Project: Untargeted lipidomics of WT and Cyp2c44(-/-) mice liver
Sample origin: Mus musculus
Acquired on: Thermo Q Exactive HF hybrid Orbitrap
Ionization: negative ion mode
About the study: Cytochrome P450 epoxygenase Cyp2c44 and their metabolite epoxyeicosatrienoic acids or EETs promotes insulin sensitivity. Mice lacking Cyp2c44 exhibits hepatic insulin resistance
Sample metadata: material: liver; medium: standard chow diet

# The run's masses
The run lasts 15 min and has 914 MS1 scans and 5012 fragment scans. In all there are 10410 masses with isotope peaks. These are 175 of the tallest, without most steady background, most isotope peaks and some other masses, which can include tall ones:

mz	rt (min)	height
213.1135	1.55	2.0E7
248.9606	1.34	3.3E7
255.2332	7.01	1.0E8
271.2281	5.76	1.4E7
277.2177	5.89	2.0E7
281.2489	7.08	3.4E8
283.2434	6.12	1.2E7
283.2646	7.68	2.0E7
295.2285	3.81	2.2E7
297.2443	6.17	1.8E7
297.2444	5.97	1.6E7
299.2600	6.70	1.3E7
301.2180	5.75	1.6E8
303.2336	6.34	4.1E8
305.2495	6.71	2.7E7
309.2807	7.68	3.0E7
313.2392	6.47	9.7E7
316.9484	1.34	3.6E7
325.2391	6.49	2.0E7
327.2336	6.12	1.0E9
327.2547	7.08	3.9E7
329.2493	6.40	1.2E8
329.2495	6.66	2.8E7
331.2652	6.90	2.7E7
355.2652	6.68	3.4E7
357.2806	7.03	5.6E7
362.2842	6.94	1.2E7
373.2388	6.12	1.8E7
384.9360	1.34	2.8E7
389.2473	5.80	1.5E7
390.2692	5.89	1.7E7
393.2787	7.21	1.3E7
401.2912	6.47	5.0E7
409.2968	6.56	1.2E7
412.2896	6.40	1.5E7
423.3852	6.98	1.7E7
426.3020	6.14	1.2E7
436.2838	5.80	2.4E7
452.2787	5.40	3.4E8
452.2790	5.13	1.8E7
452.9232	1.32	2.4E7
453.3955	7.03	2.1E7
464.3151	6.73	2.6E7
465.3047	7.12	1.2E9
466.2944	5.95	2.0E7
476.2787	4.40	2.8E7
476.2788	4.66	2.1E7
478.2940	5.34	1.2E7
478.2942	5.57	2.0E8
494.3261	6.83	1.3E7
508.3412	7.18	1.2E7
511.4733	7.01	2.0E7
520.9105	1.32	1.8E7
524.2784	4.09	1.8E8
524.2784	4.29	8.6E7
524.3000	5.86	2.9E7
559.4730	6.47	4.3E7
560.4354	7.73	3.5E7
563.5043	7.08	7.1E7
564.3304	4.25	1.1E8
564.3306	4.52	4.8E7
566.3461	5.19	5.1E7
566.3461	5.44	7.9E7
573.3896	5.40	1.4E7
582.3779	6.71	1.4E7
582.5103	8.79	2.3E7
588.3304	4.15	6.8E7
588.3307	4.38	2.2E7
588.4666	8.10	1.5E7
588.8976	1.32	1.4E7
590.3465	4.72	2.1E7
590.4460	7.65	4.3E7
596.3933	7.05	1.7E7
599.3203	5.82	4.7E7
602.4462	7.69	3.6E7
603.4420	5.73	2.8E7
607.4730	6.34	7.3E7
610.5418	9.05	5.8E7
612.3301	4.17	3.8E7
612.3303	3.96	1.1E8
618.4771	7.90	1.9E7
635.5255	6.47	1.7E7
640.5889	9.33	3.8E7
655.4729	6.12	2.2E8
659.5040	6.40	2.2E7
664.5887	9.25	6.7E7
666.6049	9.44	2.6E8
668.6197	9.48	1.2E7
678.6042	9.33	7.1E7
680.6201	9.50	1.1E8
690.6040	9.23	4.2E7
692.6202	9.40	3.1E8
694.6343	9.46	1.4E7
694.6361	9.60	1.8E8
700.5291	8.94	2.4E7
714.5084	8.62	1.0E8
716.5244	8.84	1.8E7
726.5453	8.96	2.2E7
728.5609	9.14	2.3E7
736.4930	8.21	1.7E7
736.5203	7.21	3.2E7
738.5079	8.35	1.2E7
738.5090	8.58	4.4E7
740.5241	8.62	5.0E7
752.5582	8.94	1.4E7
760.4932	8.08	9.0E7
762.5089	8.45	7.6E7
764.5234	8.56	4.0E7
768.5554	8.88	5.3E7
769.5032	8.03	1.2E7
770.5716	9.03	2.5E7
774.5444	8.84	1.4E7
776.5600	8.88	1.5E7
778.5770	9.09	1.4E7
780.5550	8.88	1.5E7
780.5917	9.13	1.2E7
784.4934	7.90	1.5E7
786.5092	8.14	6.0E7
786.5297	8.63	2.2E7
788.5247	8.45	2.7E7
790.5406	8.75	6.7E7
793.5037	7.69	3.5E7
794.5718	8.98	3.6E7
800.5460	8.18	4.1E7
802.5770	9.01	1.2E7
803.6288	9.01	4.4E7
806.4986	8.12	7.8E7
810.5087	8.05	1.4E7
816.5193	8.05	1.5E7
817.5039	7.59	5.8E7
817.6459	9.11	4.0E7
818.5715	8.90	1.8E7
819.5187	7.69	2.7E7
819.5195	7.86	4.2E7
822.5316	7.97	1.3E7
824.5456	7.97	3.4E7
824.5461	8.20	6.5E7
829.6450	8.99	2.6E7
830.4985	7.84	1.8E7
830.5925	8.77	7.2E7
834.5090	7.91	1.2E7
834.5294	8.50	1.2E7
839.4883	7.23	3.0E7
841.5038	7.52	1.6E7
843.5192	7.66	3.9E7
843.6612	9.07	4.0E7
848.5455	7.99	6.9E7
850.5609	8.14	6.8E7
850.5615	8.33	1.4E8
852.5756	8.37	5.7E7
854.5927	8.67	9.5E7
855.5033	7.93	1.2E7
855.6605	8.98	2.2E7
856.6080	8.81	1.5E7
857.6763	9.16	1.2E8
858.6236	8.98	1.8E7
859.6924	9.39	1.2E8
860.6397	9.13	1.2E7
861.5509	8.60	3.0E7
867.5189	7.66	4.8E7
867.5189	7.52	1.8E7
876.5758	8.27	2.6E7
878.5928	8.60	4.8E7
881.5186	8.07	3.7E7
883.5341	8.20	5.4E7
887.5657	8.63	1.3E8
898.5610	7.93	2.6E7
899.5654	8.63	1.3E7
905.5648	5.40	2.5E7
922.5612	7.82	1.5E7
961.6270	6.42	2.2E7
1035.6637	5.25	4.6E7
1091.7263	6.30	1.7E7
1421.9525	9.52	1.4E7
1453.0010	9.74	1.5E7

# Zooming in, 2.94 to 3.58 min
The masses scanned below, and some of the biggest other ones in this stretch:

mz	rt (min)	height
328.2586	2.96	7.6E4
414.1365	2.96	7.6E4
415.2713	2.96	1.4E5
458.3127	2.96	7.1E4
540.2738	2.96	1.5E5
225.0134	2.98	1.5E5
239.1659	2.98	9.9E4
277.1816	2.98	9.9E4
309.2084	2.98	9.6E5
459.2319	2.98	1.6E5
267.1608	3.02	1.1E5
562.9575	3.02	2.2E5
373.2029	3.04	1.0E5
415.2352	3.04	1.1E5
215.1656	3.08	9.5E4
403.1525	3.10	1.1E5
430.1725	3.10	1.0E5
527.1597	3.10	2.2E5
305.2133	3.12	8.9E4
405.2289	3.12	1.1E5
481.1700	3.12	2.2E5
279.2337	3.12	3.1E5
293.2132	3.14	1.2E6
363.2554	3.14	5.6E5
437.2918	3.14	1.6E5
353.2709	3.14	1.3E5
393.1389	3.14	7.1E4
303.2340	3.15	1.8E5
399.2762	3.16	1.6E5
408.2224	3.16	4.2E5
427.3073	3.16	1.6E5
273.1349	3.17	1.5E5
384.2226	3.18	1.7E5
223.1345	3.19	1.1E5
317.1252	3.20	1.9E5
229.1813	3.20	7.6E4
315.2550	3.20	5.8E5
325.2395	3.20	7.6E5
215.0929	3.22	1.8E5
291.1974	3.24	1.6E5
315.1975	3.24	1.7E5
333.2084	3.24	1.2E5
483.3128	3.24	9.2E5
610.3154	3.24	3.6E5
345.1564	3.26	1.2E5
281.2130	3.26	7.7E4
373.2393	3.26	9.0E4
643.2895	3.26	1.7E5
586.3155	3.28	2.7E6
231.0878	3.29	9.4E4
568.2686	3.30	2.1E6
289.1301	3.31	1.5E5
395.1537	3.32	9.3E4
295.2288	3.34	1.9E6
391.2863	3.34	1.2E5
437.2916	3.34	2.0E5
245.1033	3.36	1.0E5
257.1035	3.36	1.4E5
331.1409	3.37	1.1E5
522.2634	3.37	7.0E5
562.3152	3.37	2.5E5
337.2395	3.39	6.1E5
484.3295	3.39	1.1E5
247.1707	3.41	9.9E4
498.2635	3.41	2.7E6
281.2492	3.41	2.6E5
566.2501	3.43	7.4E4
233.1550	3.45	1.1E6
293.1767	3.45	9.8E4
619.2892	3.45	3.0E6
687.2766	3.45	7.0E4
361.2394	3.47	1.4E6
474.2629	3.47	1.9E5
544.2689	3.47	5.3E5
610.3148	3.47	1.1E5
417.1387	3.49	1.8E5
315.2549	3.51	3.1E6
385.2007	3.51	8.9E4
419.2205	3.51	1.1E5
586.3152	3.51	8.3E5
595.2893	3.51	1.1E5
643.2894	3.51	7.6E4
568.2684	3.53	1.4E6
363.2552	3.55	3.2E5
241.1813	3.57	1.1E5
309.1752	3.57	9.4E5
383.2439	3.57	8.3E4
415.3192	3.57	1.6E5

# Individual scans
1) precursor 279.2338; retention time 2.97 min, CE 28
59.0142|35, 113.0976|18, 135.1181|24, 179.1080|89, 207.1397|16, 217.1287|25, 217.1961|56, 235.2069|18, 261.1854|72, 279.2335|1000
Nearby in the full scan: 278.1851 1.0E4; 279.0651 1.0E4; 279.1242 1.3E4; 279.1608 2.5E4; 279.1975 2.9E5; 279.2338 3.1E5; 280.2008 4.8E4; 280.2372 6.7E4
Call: Likely formula C18H32O2 ([M-H]-, ion C18H31O2-). Confidence 0.95. Likely class: Fatty Acyls.
Peak assignments: 59.0142 = C2H3O2- | 113.0976 = C7H13O- | 135.1181 = C10H15- | 179.1080 = C11H15O2- | 207.1397 = C13H19O2- | 217.1961 = C16H25- | 235.2069 = C16H27O- | 279.2335 = precursor

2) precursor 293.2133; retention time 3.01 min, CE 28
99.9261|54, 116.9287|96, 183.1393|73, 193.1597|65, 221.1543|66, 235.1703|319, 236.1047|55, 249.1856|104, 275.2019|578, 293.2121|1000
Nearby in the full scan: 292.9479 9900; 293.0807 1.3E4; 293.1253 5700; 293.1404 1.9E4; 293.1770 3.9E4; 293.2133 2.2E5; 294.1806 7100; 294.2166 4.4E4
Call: Likely formula C18H30O3 ([M-H]-, ion C18H29O3-). Confidence 0.97.
Peak assignments: 183.1393 = C11H19O2- | 193.1597 = C13H21O- | 221.1543 = C14H21O2- | 235.1703 = C15H23O2- | 249.1856 = C16H25O2- | 275.2019 = C18H27O2- | 293.2121 = precursor

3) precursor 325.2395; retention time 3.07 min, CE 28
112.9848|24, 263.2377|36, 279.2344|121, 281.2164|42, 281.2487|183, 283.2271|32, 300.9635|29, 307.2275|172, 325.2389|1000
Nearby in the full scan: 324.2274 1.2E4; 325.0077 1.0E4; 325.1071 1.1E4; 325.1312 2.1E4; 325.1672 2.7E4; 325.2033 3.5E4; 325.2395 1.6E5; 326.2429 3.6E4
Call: The ion is C19H33O4-. Confidence 0.99.
Peak assignments: 263.2377 = C18H31O- | 279.2344 = C18H31O2- | 281.2487 = C18H33O2- | 283.2271 = C17H31O3- | 307.2275 = C19H31O3- | 325.2389 = precursor

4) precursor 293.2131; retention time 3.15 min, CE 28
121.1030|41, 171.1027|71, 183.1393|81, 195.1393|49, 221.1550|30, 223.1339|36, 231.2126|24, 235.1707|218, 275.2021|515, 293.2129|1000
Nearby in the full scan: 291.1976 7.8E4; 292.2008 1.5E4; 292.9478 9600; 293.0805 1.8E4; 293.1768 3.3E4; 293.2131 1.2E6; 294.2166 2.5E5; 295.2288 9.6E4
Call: Tentatively the lipid FA 18:3;O (C18H30O3, [M-H]-). Confidence 0.60.
Peak assignments: 121.1030 = C9H13- | 171.1027 = C9H15O3- | 183.1393 = C11H19O2- | 195.1393 = C12H19O2- | 221.1550 = C14H21O2- | 223.1339 = C13H19O3- | 231.2126 = C17H27- | 235.1707 = C15H23O2- | 275.2021 = C18H27O2- | 293.2129 = precursor

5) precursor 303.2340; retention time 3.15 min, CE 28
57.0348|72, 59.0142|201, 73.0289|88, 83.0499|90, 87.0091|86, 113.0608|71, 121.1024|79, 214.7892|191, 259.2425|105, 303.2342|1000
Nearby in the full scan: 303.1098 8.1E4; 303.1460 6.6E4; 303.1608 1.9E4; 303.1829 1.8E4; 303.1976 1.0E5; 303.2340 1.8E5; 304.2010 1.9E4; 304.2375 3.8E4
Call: The ion is C20H31O2-. Confidence 0.93.
Peak assignments: 57.0348 = C3H5O- | 59.0142 = C2H3O2- | 73.0289 = C3H5O2- | 83.0499 = C5H7O- | 113.0608 = C6H9O2- | 121.1024 = C9H13- | 259.2425 = C19H31- | 303.2342 = precursor

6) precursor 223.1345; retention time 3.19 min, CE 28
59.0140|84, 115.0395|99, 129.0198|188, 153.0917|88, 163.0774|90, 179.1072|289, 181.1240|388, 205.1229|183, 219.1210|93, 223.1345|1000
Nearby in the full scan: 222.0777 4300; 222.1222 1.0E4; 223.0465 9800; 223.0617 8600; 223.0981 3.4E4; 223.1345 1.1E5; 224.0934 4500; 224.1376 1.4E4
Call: The ion is C13H19O3-. Confidence 1.00.
Peak assignments: 59.0140 = C2H3O2- | 115.0395 = C5H7O3- | 153.0917 = C9H13O2- | 163.0774 = C10H11O2- | 179.1072 = C11H15O2- | 181.1240 = C11H17O2- | 205.1229 = C13H17O2- | 223.1345 = precursor

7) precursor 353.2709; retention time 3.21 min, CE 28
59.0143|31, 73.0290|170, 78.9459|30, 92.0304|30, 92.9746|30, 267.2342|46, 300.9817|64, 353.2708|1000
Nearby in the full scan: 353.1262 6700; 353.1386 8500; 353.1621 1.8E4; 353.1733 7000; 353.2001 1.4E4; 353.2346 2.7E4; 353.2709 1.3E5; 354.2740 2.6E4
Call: The ion is C21H37O4-. Confidence 0.91.
Peak assignments: 59.0143 = C2H3O2- | 73.0290 = C3H5O2- | 267.2342 = C17H31O2- | 353.2708 = precursor

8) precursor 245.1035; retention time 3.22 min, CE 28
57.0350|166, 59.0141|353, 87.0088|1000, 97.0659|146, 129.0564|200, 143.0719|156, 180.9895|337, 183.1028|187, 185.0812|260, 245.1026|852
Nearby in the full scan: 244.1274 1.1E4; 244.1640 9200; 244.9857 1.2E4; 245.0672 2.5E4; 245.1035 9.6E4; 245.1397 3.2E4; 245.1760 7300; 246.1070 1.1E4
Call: The ion is C11H17O6-. Confidence 1.00.
Peak assignments: 57.0350 = C3H5O- | 59.0141 = C2H3O2- | 87.0088 = C3H3O3- | 97.0659 = C6H9O- | 129.0564 = C6H9O3- | 143.0719 = C7H11O3- | 183.1028 = C10H15O3- | 245.1026 = precursor

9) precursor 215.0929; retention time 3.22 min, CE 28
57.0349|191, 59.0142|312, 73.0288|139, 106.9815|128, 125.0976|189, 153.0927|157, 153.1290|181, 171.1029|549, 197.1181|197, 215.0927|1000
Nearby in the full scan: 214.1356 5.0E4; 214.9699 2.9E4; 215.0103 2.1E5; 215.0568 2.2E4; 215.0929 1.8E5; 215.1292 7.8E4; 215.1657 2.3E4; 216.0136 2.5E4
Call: The ion is C10H15O5-. Confidence 1.00.
Peak assignments: 57.0349 = C3H5O- | 59.0142 = C2H3O2- | 73.0288 = C3H5O2- | 125.0976 = C8H13O- | 153.0927 = C9H13O2- | 171.1029 = C9H15O3- | 215.0927 = precursor

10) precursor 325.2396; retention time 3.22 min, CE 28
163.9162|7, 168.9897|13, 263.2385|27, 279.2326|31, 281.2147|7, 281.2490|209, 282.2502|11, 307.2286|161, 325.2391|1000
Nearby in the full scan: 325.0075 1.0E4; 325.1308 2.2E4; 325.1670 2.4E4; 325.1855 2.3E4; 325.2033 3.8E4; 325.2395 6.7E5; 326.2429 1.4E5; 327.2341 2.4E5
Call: The ion is C19H33O4-. Confidence 0.99.
Peak assignments: 263.2385 = C18H31O- | 279.2326 = C18H31O2- | 281.2490 = C18H33O2- | 307.2286 = C19H31O3- | 325.2391 = precursor

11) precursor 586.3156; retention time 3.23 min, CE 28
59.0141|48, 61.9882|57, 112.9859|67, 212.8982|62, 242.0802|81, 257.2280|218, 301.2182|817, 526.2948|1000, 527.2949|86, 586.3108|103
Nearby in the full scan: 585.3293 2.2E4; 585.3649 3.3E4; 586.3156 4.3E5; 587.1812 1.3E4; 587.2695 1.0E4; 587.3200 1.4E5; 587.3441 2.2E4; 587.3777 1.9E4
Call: Lipid: LPC 20:5 (C28H48NO7P, [M+HCOO]-).
Peak assignments: 59.0141 = C2H3O2- | 242.0802 = C7H17NO6P- | 257.2280 = C19H29- | 301.2182 = C20H29O2- | 526.2948 = C27H45NO7P- | 586.3108 = precursor

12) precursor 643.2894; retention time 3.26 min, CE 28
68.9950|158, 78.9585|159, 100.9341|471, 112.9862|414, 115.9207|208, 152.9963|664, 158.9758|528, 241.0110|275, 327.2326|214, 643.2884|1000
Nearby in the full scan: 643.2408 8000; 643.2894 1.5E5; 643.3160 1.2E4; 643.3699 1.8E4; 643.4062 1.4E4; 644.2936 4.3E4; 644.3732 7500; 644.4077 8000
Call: lysophosphatidylinositol; LPI 22:6; C31H49O12P; [M-H]-. The chain is known only by its carbons and double bonds.
Peak assignments: 78.9585 = O3P- | 152.9963 = C3H6O5P- | 327.2326 = C22H31O2- | 643.2884 = precursor

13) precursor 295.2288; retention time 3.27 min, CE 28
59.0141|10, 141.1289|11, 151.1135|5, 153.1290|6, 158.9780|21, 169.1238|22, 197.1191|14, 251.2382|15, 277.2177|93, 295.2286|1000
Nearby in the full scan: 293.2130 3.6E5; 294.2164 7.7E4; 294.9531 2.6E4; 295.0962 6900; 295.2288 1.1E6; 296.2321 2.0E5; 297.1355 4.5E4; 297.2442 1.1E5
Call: The ion is C18H31O3-. Confidence 1.00.
Peak assignments: 59.0141 = C2H3O2- | 141.1289 = C9H17O- | 151.1135 = C10H15O- | 153.1290 = C10H17O- | 169.1238 = C10H17O2- | 197.1191 = C11H17O3- | 251.2382 = C17H31O- | 277.2177 = C18H29O2- | 295.2286 = precursor

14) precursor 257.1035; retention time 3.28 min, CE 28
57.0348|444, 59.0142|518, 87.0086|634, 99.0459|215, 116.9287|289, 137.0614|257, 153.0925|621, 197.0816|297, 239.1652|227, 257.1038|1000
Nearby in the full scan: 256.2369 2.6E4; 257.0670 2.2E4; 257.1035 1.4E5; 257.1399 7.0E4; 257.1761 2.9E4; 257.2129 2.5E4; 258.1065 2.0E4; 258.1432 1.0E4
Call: The ion is C12H17O6-. Confidence 0.99.
Peak assignments: 57.0348 = C3H5O- | 59.0142 = C2H3O2- | 87.0086 = C3H3O3- | 99.0459 = C5H7O2- | 137.0614 = C8H9O2- | 153.0925 = C9H13O2- | 197.0816 = C10H13O4- | 257.1038 = precursor

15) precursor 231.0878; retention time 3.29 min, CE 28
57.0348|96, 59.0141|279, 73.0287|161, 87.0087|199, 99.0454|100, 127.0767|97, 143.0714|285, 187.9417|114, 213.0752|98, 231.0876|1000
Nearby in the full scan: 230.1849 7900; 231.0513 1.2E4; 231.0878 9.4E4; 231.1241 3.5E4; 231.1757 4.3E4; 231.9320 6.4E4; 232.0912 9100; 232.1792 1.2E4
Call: The ion is C10H15O6-. Confidence 0.99.
Peak assignments: 57.0348 = C3H5O- | 59.0141 = C2H3O2- | 73.0287 = C3H5O2- | 87.0087 = C3H3O3- | 99.0454 = C5H7O2- | 127.0767 = C7H11O2- | 143.0714 = C7H11O3- | 231.0876 = precursor

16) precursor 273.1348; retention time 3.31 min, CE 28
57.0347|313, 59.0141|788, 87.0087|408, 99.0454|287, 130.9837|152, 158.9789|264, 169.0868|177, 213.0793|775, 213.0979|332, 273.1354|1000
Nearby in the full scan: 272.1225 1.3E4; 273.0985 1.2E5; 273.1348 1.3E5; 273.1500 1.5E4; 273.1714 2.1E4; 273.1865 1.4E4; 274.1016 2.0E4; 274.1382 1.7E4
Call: The ion is C13H21O6-. Confidence 1.00.
Peak assignments: 57.0347 = C3H5O- | 59.0141 = C2H3O2- | 87.0087 = C3H3O3- | 99.0454 = C5H7O2- | 169.0868 = C9H13O3- | 273.1354 = precursor

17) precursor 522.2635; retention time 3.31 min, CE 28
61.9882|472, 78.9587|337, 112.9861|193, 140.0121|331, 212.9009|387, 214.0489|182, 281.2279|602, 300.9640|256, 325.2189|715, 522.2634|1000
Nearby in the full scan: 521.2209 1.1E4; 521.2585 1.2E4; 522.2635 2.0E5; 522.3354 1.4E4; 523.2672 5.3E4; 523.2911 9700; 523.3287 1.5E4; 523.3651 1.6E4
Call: The ion is C27H41NO7P-. Confidence 0.97. Likely class: Glycerophospholipids.
Peak assignments: 78.9587 = O3P- | 140.0121 = C2H7NO4P- | 214.0489 = C5H13NO6P- | 281.2279 = C21H29- | 325.2189 = C22H29O2- | 522.2634 = precursor

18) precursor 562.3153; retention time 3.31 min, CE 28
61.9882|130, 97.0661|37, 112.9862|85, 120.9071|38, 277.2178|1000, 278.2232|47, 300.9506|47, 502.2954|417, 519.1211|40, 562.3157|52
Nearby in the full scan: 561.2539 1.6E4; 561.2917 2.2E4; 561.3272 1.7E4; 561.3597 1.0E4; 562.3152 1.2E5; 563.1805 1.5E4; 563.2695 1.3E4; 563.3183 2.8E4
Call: LPC 18:3, C26H48NO7P, [M+HCOO]-; lysophosphatidylcholine by its class-specific fragments.
Peak assignments: 277.2178 = C18H29O2- | 502.2954 = C25H45NO7P- | 562.3157 = precursor

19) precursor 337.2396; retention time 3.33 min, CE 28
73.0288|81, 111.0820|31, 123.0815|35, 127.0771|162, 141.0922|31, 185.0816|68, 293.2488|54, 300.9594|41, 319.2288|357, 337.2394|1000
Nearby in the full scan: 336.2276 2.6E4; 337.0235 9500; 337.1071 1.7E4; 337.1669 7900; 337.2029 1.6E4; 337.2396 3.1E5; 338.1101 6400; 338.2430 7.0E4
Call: Tentative: FA 20:3;O2 (C20H34O4, [M-H]-). (fatty acid).
Peak assignments: 73.0288 = C3H5O2- | 111.0820 = C7H11O- | 123.0815 = C8H11O- | 127.0771 = C7H11O2- | 141.0922 = C8H13O2- | 185.0816 = C9H13O4- | 319.2288 = C20H31O3- | 337.2394 = precursor

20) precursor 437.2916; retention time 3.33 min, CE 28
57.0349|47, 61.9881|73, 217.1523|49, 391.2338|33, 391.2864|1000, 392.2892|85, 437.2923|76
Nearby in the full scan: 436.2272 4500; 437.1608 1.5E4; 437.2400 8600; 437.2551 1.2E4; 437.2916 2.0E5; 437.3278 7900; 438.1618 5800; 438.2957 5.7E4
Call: The ion is C25H41O6-. Confidence 1.00. Likely class: Steroids and steroid derivatives.
Peak assignments: 57.0349 = C3H5O- | 391.2864 = C24H39O4- | 437.2923 = precursor

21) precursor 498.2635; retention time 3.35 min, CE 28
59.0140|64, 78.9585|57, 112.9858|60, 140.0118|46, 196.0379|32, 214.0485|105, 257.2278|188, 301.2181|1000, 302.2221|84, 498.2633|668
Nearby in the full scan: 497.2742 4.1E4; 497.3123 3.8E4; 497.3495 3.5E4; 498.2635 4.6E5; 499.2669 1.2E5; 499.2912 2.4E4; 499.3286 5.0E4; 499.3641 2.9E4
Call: Fragments are those of a lysophosphatidylethanolamine. Mass fits LPE 20:5, C25H42NO7P, as [M-H]-.
Peak assignments: 59.0140 = C2H3O2- | 78.9585 = O3P- | 140.0118 = C2H7NO4P- | 214.0485 = C5H13NO6P- | 257.2278 = C19H29- | 301.2181 = C20H29O2- | 498.2633 = precursor

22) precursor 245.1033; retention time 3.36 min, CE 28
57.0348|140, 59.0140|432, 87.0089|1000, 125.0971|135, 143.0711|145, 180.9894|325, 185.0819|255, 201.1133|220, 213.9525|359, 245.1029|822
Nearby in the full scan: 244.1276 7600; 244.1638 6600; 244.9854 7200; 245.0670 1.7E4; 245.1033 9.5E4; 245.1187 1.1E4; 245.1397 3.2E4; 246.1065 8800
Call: The ion is C11H17O6-. Confidence 1.00.
Peak assignments: 57.0348 = C3H5O- | 59.0140 = C2H3O2- | 87.0089 = C3H3O3- | 125.0971 = C8H13O- | 143.0711 = C7H11O3- | 185.0819 = C9H13O4- | 201.1133 = C10H17O4- | 245.1029 = precursor

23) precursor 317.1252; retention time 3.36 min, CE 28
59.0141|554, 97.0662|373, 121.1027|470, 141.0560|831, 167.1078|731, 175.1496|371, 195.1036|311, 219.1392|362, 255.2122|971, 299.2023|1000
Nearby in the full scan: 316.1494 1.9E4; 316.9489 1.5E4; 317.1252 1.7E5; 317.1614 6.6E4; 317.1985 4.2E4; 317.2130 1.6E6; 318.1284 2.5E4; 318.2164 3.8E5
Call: Tentative composition C14H21O8-. This ion alone may not settle the call. Confidence 0.75. The spectrum may be mixed.
Peak assignments: 59.0141 = C2H3O2- | 97.0662 = C6H9O- | 121.1027 = C9H13- | 141.0560 = C7H9O3- | 167.1078 = C10H15O2- | 195.1036 = C11H15O3-

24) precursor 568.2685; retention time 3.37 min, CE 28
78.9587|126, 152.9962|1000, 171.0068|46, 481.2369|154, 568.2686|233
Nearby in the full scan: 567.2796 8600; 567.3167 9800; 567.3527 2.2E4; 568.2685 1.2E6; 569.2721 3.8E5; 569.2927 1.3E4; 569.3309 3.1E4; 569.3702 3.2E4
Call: The ion is C28H43NO9P-. Confidence 1.00. Likely class: Glycerophospholipids.
Peak assignments: 78.9587 = O3P- | 152.9962 = C3H6O5P- | 171.0068 = C3H8O6P- | 481.2369 = C25H38O7P- | 568.2686 = precursor

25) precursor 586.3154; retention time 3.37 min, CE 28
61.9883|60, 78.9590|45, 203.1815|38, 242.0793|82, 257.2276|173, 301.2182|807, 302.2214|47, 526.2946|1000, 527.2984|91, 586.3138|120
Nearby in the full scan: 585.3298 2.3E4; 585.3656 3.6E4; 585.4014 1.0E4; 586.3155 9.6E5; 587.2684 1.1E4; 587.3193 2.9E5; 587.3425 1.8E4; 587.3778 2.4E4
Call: Level 3: LPC 20:5 | C28H48NO7P | [M+HCOO]-.
Peak assignments: 78.9590 = O3P- | 242.0793 = C7H17NO6P- | 257.2276 = C19H29- | 301.2182 = C20H29O2- | 526.2946 = C27H45NO7P- | 586.3138 = precursor

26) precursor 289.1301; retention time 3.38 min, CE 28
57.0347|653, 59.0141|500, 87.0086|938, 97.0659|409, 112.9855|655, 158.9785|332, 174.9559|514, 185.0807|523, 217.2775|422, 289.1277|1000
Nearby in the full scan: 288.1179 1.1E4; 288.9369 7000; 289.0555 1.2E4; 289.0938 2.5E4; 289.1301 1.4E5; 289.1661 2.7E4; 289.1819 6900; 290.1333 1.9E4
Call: Probably not a sample metabolite as such: magnesium adduct ion, MgC12H24NO3Cl-. Confidence 0.54.

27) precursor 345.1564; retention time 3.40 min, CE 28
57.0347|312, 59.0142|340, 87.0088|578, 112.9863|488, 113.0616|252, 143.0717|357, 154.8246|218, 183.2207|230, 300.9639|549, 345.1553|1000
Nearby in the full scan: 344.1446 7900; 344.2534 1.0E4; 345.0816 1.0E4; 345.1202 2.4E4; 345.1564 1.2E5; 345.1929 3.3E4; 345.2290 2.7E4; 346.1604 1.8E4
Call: Probably not a sample metabolite as such: magnesium adduct ion, MgC15H28NO4Cl-. Confidence 0.52.

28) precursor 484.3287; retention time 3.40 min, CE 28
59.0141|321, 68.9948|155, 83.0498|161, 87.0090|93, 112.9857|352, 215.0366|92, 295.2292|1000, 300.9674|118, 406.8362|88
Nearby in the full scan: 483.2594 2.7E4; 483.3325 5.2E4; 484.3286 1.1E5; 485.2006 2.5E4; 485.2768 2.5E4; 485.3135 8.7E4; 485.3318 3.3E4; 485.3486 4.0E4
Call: Tentative composition C26H46NO7-. Confidence 0.68.
Peak assignments: 59.0141 = C2H3O2- | 83.0498 = C5H7O- | 87.0090 = C3H3O3- | 295.2292 = C18H31O3-

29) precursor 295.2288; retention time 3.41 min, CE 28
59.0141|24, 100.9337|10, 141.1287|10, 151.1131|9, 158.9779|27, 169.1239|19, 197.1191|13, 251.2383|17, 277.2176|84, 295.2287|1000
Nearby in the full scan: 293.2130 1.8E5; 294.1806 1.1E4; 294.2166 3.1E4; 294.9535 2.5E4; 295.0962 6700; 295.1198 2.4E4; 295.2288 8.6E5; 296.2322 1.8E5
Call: The ion is C18H31O3-. Confidence 1.00. Likely class: Fatty Acyls.
Peak assignments: 59.0141 = C2H3O2- | 141.1287 = C9H17O- | 151.1131 = C10H15O- | 169.1239 = C10H17O2- | 197.1191 = C11H17O3- | 251.2383 = C17H31O- | 277.2176 = C18H29O2- | 295.2287 = precursor

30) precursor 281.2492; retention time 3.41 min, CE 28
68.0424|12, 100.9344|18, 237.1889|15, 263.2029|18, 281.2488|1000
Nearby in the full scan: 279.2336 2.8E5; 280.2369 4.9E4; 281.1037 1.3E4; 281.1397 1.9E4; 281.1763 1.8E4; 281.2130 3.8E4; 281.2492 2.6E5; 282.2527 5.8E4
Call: Tentative composition C18H33O2-. May be an in-source fragment.

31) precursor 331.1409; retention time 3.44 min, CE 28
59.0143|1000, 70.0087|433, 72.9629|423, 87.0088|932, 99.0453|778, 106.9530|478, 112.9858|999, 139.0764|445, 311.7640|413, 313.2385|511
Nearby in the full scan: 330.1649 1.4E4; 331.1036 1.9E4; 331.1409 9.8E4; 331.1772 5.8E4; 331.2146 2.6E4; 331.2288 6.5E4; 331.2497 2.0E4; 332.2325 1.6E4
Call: Tentative composition C15H23O8-. The spectrum may be mixed.

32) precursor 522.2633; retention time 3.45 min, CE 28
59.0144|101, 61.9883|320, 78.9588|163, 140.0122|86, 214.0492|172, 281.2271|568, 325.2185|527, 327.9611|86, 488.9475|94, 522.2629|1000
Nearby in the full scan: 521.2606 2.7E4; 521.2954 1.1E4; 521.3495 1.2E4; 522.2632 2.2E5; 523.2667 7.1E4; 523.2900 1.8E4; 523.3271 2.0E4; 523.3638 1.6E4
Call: The ion is C27H41NO7P-. Confidence 0.97.
Peak assignments: 59.0144 = C2H3O2- | 78.9588 = O3P- | 140.0122 = C2H7NO4P- | 214.0492 = C5H13NO6P- | 281.2271 = C21H29- | 325.2185 = C22H29O2- | 522.2629 = precursor

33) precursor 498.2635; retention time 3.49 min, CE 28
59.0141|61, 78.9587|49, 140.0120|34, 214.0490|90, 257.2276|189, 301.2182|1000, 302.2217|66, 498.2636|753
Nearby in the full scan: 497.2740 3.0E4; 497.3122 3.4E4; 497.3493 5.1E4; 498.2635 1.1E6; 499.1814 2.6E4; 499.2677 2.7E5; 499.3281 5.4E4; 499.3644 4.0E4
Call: Level 3: LPE 20:5 | C25H42NO7P | [M-H]-.
Peak assignments: 59.0141 = C2H3O2- | 78.9587 = O3P- | 214.0490 = C5H13NO6P- | 257.2276 = C19H29- | 301.2182 = C20H29O2- | 498.2636 = precursor

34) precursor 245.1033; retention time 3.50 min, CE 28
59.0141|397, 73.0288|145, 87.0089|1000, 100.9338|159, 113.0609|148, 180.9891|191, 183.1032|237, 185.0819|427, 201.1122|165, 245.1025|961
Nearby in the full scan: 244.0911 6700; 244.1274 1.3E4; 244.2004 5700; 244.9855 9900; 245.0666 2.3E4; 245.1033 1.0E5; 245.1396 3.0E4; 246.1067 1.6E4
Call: The ion is C11H17O6-. Confidence 1.00.
Peak assignments: 59.0141 = C2H3O2- | 73.0288 = C3H5O2- | 87.0089 = C3H3O3- | 113.0609 = C6H9O2- | 183.1032 = C10H15O3- | 185.0819 = C9H13O4- | 245.1025 = precursor

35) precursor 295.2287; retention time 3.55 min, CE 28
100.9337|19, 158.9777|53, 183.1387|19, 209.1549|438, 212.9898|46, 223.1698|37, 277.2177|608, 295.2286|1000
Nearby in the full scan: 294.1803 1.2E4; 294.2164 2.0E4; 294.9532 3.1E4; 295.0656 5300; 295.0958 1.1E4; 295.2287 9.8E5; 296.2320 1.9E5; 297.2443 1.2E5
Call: The ion is C18H31O3-. Confidence 1.00. Likely class: Fatty Acyls.
Peak assignments: 209.1549 = C13H21O2- | 223.1698 = C14H23O2- | 277.2177 = C18H29O2- | 295.2286 = precursor

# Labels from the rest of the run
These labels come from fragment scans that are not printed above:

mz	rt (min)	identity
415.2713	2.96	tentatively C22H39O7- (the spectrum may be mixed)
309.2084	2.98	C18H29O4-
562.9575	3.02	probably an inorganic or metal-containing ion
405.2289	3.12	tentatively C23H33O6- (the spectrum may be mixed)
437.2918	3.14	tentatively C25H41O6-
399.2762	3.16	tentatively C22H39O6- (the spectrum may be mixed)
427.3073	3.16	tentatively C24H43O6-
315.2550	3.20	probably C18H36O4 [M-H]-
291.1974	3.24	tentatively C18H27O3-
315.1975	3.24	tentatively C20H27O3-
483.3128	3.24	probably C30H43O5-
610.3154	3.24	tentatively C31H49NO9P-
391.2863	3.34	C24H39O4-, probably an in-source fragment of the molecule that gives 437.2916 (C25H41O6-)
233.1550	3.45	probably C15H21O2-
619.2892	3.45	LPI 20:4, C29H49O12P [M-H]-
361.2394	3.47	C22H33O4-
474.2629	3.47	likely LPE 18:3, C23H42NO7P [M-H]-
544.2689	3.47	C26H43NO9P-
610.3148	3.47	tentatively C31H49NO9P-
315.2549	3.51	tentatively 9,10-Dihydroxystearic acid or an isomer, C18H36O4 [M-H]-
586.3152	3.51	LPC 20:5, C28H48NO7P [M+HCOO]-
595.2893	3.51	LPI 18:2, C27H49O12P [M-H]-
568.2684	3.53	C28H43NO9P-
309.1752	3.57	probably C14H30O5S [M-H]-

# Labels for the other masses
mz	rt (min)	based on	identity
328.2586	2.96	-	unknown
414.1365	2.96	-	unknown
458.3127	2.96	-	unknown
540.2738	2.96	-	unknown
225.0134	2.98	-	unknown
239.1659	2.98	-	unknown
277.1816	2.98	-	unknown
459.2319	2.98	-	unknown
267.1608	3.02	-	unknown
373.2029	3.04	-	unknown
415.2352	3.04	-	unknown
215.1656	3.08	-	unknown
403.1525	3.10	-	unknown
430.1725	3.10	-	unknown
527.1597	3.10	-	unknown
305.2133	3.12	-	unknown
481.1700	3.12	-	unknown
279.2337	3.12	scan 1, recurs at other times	probably C18H32O2 [M-H]- (perhaps background, or a peak's tail)
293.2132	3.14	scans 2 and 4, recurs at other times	tentatively FA 18:3;O, C18H30O3 [M-H]- (perhaps background, or a peak's tail)
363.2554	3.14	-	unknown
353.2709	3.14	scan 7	C21H37O4-
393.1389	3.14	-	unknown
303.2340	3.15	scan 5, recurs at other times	C20H31O2- (perhaps background, or a peak's tail)
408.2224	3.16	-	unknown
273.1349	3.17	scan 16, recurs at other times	C13H21O6- (perhaps background, or a peak's tail)
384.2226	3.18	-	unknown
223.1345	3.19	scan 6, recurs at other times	C13H19O3- (perhaps background, or a peak's tail)
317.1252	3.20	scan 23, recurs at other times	tentatively C14H21O8- (the spectrum may be mixed) (perhaps background, or a peak's tail)
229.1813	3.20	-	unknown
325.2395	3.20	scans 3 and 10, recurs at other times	C19H33O4- (perhaps background, or a peak's tail)
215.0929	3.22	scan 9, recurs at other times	C10H15O5- (perhaps background, or a peak's tail)
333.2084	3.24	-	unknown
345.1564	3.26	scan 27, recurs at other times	probably a magnesium adduct ion (perhaps background, or a peak's tail)
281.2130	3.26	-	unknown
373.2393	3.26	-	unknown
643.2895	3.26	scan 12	LPI 22:6, C31H49O12P [M-H]-
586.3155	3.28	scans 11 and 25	LPC 20:5, C28H48NO7P [M+HCOO]-
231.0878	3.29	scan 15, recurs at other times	C10H15O6- (perhaps background, or a peak's tail)
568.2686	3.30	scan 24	C28H43NO9P-
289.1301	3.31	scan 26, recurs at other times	probably a magnesium adduct ion (perhaps background, or a peak's tail)
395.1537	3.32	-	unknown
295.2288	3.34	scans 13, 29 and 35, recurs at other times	C18H31O3- (perhaps background, or a peak's tail)
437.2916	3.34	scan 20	C25H41O6-
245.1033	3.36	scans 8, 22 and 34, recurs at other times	C11H17O6- (perhaps background, or a peak's tail)
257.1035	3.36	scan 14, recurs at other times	C12H17O6- (perhaps background, or a peak's tail)
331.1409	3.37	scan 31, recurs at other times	tentatively C15H23O8- (the spectrum may be mixed) (perhaps background, or a peak's tail)
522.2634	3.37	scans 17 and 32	C27H41NO7P-
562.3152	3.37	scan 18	LPC 18:3, C26H48NO7P [M+HCOO]-
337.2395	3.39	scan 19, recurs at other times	tentatively FA 20:3;O2 or an isomer, C20H34O4 [M-H]- (perhaps background, or a peak's tail)
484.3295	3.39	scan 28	tentatively C26H46NO7-
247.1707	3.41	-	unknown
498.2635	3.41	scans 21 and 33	LPE 20:5, C25H42NO7P [M-H]-
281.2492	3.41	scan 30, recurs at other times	tentatively C18H33O2- (perhaps background, or a peak's tail)
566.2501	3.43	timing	probably [M-H+HCOONa]- of the molecule that gives 498.2635 (LPE 20:5)
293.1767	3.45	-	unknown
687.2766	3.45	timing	probably [M-H+HCOONa]- of the molecule that gives 619.2892 (LPI 20:4)
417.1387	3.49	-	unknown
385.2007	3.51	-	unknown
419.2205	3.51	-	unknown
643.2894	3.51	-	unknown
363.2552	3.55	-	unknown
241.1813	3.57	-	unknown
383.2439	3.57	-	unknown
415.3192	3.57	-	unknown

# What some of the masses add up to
- At 3.41 min, 2 masses probably come from one molecule, LPE 20:5 (C25H42NO7P): 498.2635 [M-H]- and 566.2501 [M-H+HCOONa]-.
- At 3.45 min, 2 masses probably come from one molecule, LPI 20:4 (C29H49O12P): 619.2892 [M-H]- and 687.2766 [M-H+HCOONa]-.